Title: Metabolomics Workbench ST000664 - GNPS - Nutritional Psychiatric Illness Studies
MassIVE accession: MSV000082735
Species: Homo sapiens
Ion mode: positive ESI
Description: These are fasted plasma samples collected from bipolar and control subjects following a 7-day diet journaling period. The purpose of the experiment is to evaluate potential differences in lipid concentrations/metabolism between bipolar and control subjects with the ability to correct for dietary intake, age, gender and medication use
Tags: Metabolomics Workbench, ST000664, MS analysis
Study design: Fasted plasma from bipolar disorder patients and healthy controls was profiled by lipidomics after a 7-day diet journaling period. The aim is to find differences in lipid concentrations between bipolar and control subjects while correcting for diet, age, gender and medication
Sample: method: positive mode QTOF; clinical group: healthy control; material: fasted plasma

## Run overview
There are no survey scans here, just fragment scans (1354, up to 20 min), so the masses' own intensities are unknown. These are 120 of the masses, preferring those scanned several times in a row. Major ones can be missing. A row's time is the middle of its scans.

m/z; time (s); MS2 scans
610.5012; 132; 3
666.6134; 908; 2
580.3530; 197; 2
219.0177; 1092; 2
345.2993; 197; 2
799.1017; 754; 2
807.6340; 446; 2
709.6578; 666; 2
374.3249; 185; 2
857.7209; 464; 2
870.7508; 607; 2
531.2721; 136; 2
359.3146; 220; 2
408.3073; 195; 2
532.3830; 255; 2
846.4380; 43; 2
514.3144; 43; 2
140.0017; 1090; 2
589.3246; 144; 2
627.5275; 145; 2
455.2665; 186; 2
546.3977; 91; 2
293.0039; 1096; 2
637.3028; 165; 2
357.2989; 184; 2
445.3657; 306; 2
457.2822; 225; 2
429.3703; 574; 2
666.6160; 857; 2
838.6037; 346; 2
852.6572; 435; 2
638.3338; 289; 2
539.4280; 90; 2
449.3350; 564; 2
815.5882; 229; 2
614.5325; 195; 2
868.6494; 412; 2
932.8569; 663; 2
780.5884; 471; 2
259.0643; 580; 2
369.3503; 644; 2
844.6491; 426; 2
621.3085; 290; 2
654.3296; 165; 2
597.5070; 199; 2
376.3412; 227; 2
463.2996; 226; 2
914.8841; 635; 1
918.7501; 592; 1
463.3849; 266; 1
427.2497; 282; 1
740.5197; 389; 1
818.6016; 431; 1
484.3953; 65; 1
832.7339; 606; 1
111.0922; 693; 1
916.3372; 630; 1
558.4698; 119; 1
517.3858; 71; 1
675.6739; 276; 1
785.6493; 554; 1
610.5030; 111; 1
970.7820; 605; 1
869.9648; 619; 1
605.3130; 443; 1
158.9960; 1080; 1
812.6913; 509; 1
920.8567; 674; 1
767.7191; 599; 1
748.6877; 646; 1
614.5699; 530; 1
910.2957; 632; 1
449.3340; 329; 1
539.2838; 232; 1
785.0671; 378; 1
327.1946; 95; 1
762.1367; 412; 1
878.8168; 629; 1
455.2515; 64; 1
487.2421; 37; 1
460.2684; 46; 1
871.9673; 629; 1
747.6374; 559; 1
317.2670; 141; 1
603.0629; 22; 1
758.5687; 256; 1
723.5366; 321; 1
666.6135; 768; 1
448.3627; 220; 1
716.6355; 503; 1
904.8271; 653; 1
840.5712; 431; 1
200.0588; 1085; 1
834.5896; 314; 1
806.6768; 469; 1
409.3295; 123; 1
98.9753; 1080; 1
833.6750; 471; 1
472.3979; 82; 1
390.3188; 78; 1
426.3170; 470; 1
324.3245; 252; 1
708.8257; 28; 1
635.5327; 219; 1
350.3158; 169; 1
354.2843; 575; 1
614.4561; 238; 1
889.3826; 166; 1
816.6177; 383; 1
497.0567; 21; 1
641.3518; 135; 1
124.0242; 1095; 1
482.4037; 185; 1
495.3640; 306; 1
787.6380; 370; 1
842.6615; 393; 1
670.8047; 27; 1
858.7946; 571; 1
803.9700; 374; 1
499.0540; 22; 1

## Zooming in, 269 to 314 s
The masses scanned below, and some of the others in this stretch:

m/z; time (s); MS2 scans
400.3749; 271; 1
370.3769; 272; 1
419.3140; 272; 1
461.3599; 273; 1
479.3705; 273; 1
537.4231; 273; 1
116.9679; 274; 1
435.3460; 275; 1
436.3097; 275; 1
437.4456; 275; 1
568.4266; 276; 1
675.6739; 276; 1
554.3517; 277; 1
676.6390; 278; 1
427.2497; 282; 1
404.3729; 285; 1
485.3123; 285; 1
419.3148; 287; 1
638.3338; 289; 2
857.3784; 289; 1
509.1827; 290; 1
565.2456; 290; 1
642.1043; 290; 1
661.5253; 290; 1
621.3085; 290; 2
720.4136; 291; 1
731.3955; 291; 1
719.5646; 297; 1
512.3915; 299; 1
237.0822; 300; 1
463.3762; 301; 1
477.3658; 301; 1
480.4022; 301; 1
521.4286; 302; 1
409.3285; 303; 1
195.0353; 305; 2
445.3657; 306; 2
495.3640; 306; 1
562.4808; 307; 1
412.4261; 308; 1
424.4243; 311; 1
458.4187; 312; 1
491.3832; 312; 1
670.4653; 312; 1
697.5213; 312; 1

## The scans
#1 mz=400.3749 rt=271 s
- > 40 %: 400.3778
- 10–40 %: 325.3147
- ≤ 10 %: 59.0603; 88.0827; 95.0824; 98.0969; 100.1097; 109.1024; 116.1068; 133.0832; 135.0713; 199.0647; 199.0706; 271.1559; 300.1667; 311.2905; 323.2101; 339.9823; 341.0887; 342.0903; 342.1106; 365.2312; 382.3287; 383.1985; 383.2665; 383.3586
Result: Tentative composition C24H50NO3+. This scan alone may not settle the call.

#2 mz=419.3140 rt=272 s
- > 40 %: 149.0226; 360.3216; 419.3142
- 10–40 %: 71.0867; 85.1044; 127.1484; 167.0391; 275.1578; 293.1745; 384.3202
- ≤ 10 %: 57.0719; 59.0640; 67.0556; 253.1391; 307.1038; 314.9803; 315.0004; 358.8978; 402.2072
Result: Composition C26H43O4+; not identified further. This scan alone may not settle the call.

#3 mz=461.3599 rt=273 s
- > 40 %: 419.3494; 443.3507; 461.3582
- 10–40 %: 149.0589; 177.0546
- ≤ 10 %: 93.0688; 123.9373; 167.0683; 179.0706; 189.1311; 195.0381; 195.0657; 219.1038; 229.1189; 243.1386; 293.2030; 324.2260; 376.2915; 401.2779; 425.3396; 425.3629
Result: Formula candidates: C29H49O4+ 0.82. Under C29H49O4+: assigned ions: 443.3507 C29H47O3+, 425.3396 C29H45O2+, 419.3494 C27H47O3+, 195.0657 C10H11O4+, 179.0706 C10H11O3+, 177.0546 C10H9O3+, 149.0589 C9H9O2+. Mass differences fit H2O to 443.3507, C2H2O to 419.3494.

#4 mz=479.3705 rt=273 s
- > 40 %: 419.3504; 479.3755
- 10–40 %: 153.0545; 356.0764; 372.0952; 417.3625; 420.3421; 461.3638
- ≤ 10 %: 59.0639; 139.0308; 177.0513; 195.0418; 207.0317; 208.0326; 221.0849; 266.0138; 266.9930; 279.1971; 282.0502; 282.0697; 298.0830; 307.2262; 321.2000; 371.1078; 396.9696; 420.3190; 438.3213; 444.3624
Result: Tentative composition C29H51O5+.

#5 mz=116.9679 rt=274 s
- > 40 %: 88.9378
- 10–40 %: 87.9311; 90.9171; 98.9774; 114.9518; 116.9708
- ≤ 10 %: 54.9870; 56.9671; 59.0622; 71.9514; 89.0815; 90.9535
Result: Reads as inorganic or metal-containing ion. (p = 0.80)

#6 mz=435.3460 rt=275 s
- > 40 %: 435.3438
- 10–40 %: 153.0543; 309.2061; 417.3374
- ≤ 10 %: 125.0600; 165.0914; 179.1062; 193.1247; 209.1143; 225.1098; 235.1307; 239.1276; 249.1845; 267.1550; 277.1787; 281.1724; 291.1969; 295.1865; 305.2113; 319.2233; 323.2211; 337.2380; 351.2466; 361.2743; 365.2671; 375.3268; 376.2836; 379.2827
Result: Tentative composition C27H47O4+. (p = 0.78).
Annotated peaks:
- 125.0600: C7H9O2+
- 153.0543: C8H9O3+
- 165.0914: C10H13O2+
- 179.1062: C11H15O2+
- 239.1276: C13H19O4+
- 249.1845: C16H25O2+
- 277.1787: C17H25O3+
- 291.1969: C18H27O3+
- 305.2113: C19H29O3+
- 309.2061: C18H29O4+
- 323.2211: C19H31O4+
- 337.2380: C20H33O4+ (C7H14 lost)
- 361.2743: C23H37O3+ (C4H10O lost)
- 365.2671: C22H37O4+ (C5H10 lost)
- 375.3268: C25H43O2+ (C2H4O2 lost)
- 379.2827: C23H39O4+ (C4H8 lost)
- 417.3374: C27H45O3+ (H2O lost)
- 435.3438: C27H47O4+ (precursor)

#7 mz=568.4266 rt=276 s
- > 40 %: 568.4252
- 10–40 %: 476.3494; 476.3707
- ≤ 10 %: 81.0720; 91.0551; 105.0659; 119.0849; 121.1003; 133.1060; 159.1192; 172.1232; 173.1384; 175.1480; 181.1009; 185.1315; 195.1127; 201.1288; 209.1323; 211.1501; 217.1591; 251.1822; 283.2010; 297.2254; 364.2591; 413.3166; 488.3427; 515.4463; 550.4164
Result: Mass differences fit H2O to 550.4164. By mass alone: 91.0551 C7H7+.

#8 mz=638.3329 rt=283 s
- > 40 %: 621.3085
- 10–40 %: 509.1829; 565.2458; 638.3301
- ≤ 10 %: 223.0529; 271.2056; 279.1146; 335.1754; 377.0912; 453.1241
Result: Tentative composition C33H54NO7P2+. (p = 0.59).
Candidates for C33H50O7P2 [M+NH4]+, with the chance of each:
- CC(C)(C)c1ccc(OP2OCC3(CO2)COP(=O)(Oc2ccc(C(C)(C)C)cc2C(C)(C)C)OC3)c(C(C)(C)C)c1 0.39
- none of these 0.61
Annotated peaks:
- 453.1241: C21H27O7P2+
- 509.1829: C25H35O7P2+
- 565.2458: C29H43O7P2+ (C4H11N lost)
- 621.3085: C33H51O7P2+ (NH3 lost)
- 638.3301: C33H54NO7P2+ (precursor)

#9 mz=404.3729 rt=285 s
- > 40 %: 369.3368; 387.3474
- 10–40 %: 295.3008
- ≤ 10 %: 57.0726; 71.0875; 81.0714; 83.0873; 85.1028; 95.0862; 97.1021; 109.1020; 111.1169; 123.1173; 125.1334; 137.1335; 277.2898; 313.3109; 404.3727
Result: Tentatively the lipid MG 20:0 (C23H46O4, [M+NH4]+). (p = 0.52).
Annotated peaks:
- 295.3008: C20H39O+
- 313.3109: C20H41O2+ (C3H9NO2 lost)
- 369.3368: C23H45O3+ (H2O + NH3 lost)
- 387.3474: C23H47O4+ (NH3 lost)
- 404.3727: C23H50NO4+ (precursor)

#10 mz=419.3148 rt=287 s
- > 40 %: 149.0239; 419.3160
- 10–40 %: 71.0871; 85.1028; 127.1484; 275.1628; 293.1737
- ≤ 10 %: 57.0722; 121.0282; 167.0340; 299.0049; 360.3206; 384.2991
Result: [M+H]+ of C26H42O4; a weak lead is Diisononyl phthalate, CC(C)CCCCCCOC(=O)c1ccccc1C(=O)OCCCCCCC(C)C or something close to it. (p = 0.54). Class: Benzene and substituted derivatives.
Annotated peaks:
- 127.1484: C9H19+
- 149.0239: C8H5O3+
- 167.0340: C8H7O4+
- 275.1628: C17H23O3+
- 293.1737: C17H25O4+
- 419.3160: C26H43O4+ (precursor)

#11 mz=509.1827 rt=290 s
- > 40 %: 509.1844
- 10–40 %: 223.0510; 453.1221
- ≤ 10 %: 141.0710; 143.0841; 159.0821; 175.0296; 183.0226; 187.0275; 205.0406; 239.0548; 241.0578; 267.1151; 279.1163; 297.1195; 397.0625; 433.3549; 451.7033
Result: Reads as metal adduct ion. (p = 0.66)

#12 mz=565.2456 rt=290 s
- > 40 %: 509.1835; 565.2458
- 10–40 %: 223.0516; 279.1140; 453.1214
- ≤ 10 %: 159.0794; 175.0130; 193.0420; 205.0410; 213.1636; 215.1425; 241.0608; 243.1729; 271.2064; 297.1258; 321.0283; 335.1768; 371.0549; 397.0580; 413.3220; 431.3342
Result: Tentative composition C29H43O7P2+. (p = 0.58).
Annotated peaks:
- 223.0516: C11H12O3P+
- 271.2064: C19H27O+
- 397.0580: C17H19O7P2+
- 453.1214: C21H27O7P2+
- 509.1835: C25H35O7P2+ (C4H8 lost)
- 565.2458: C29H43O7P2+ (precursor)

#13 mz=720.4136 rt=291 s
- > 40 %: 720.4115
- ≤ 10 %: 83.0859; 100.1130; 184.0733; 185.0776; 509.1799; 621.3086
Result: By mass alone: 100.1130 C6H14N+, 83.0859 C6H11+.

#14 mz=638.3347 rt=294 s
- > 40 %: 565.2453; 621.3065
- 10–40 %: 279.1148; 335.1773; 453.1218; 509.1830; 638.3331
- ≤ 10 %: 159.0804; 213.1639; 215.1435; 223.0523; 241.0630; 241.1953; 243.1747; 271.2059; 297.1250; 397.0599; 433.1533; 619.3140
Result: Tentative composition C33H54NO7P2+. (p = 0.59).
Candidates for C33H50O7P2 [M+NH4]+, with the chance of each:
- CC(C)(C)c1ccc(OP2OCC3(CO2)COP(=O)(Oc2ccc(C(C)(C)C)cc2C(C)(C)C)OC3)c(C(C)(C)C)c1 0.39
- none of these 0.61
Annotated peaks:
- 223.0523: C11H12O3P+
- 271.2059: C19H27O+
- 279.1148: C15H20O3P+
- 453.1218: C21H27O7P2+
- 509.1830: C25H35O7P2+
- 565.2453: C29H43O7P2+ (C4H11N lost)
- 621.3065: C33H51O7P2+ (NH3 lost)
- 638.3331: C33H54NO7P2+ (precursor)

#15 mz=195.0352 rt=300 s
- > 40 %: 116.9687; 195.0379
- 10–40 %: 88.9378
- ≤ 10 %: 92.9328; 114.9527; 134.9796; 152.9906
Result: Reads as inorganic or metal-containing ion. (p = 0.80)

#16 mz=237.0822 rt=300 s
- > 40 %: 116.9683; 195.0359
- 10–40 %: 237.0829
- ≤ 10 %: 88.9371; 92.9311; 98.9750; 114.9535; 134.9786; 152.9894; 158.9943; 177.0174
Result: Reads as inorganic or metal-containing ion. (p = 0.93)

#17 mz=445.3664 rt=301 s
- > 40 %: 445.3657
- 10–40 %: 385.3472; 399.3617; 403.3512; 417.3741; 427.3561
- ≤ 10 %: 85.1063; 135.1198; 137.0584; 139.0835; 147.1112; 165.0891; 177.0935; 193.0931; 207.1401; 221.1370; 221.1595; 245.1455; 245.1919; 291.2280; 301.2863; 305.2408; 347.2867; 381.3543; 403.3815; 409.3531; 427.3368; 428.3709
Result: Tentative composition C29H49O3+. This scan alone may not settle the call.

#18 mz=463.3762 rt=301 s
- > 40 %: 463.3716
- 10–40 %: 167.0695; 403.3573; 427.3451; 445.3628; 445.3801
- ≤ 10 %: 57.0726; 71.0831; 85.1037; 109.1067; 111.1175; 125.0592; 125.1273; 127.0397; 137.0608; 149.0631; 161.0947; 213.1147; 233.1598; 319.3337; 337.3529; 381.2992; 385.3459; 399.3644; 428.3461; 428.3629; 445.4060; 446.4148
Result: Mass differences fit C2H4O2 to 403.3573, CH2O2 + H2O to 399.3644. By mass alone: 137.0608 C8H9O2+, 127.0397 C6H7O3+, 111.1175 C8H15+.

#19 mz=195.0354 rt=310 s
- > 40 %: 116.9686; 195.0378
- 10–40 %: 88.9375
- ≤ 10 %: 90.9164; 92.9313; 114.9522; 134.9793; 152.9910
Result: Reads as inorganic or metal-containing ion. (p = 0.80)

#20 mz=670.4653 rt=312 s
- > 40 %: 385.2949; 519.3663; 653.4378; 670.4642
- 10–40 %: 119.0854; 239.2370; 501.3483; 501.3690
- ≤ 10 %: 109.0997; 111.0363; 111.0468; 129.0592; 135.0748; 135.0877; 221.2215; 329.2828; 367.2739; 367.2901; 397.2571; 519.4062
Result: Tentative composition C40H64NO7+. (p = 0.62).
Annotated peaks:
- 119.0854: C9H11+
- 239.2370: C16H31O+
- 385.2949: C22H41O5+
- 501.3483: C30H47NO5+•
- 519.3663: C31H51O6+
- 653.4378: C40H61O7+ (NH3 lost)
- 670.4642: C40H64NO7+ (precursor)

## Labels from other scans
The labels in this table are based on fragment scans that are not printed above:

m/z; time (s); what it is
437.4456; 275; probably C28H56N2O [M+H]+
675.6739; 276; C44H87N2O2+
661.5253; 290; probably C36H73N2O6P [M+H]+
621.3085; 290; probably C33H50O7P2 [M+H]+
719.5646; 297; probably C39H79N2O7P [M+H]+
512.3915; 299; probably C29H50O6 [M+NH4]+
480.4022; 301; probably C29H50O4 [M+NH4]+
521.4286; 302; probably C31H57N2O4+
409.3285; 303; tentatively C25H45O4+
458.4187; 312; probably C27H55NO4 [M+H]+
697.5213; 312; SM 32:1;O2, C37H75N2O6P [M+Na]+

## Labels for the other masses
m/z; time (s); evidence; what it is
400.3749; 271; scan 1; tentatively C24H50NO3+
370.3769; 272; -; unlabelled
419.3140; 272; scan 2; probably C26H43O4+
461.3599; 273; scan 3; unlabelled
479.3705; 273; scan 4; tentatively C29H51O5+
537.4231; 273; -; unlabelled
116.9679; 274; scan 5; probably an inorganic or metal-containing ion
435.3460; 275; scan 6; tentatively C27H47O4+
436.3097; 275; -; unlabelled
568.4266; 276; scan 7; unlabelled
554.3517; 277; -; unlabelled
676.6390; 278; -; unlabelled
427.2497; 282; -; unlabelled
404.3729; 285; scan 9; tentatively MG 20:0, C23H46O4 [M+NH4]+
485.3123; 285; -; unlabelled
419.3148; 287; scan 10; tentatively Diisononyl phthalate or an isomer, C26H42O4 [M+H]+, usually a lab contaminant
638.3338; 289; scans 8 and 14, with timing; probably [M+NH4]+ of the molecule that gives 621.3085 (C33H50O7P2)
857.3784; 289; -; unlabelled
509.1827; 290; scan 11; probably a metal adduct ion
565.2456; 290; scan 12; tentatively C29H43O7P2+
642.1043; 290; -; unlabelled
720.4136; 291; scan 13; unlabelled
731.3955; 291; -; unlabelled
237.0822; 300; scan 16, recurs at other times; probably an inorganic or metal-containing ion (perhaps background, or a peak's tail)
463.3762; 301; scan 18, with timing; probably [M+H]+ of the molecule that gives 480.4022 (C29H50O4)
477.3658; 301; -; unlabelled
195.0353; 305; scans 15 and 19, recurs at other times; probably an inorganic or metal-containing ion (perhaps background, or a peak's tail)
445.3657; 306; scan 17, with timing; probably [M+H-H2O]+ of the molecule that gives 480.4022 (C29H50O4)
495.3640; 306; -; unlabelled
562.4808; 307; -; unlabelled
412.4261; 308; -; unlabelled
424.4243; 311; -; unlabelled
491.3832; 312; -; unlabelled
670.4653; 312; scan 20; tentatively C40H64NO7+

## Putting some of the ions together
- At 290 s, 2 masses probably come from one molecule, C33H50O7P2: 621.3085 [M+H]+ and 638.3338 [M+NH4]+.
- At 301 s, 3 masses probably come from one molecule, C29H50O4: 480.4022 [M+NH4]+, 463.3762 [M+H]+ and 445.3657 [M+H-H2O]+.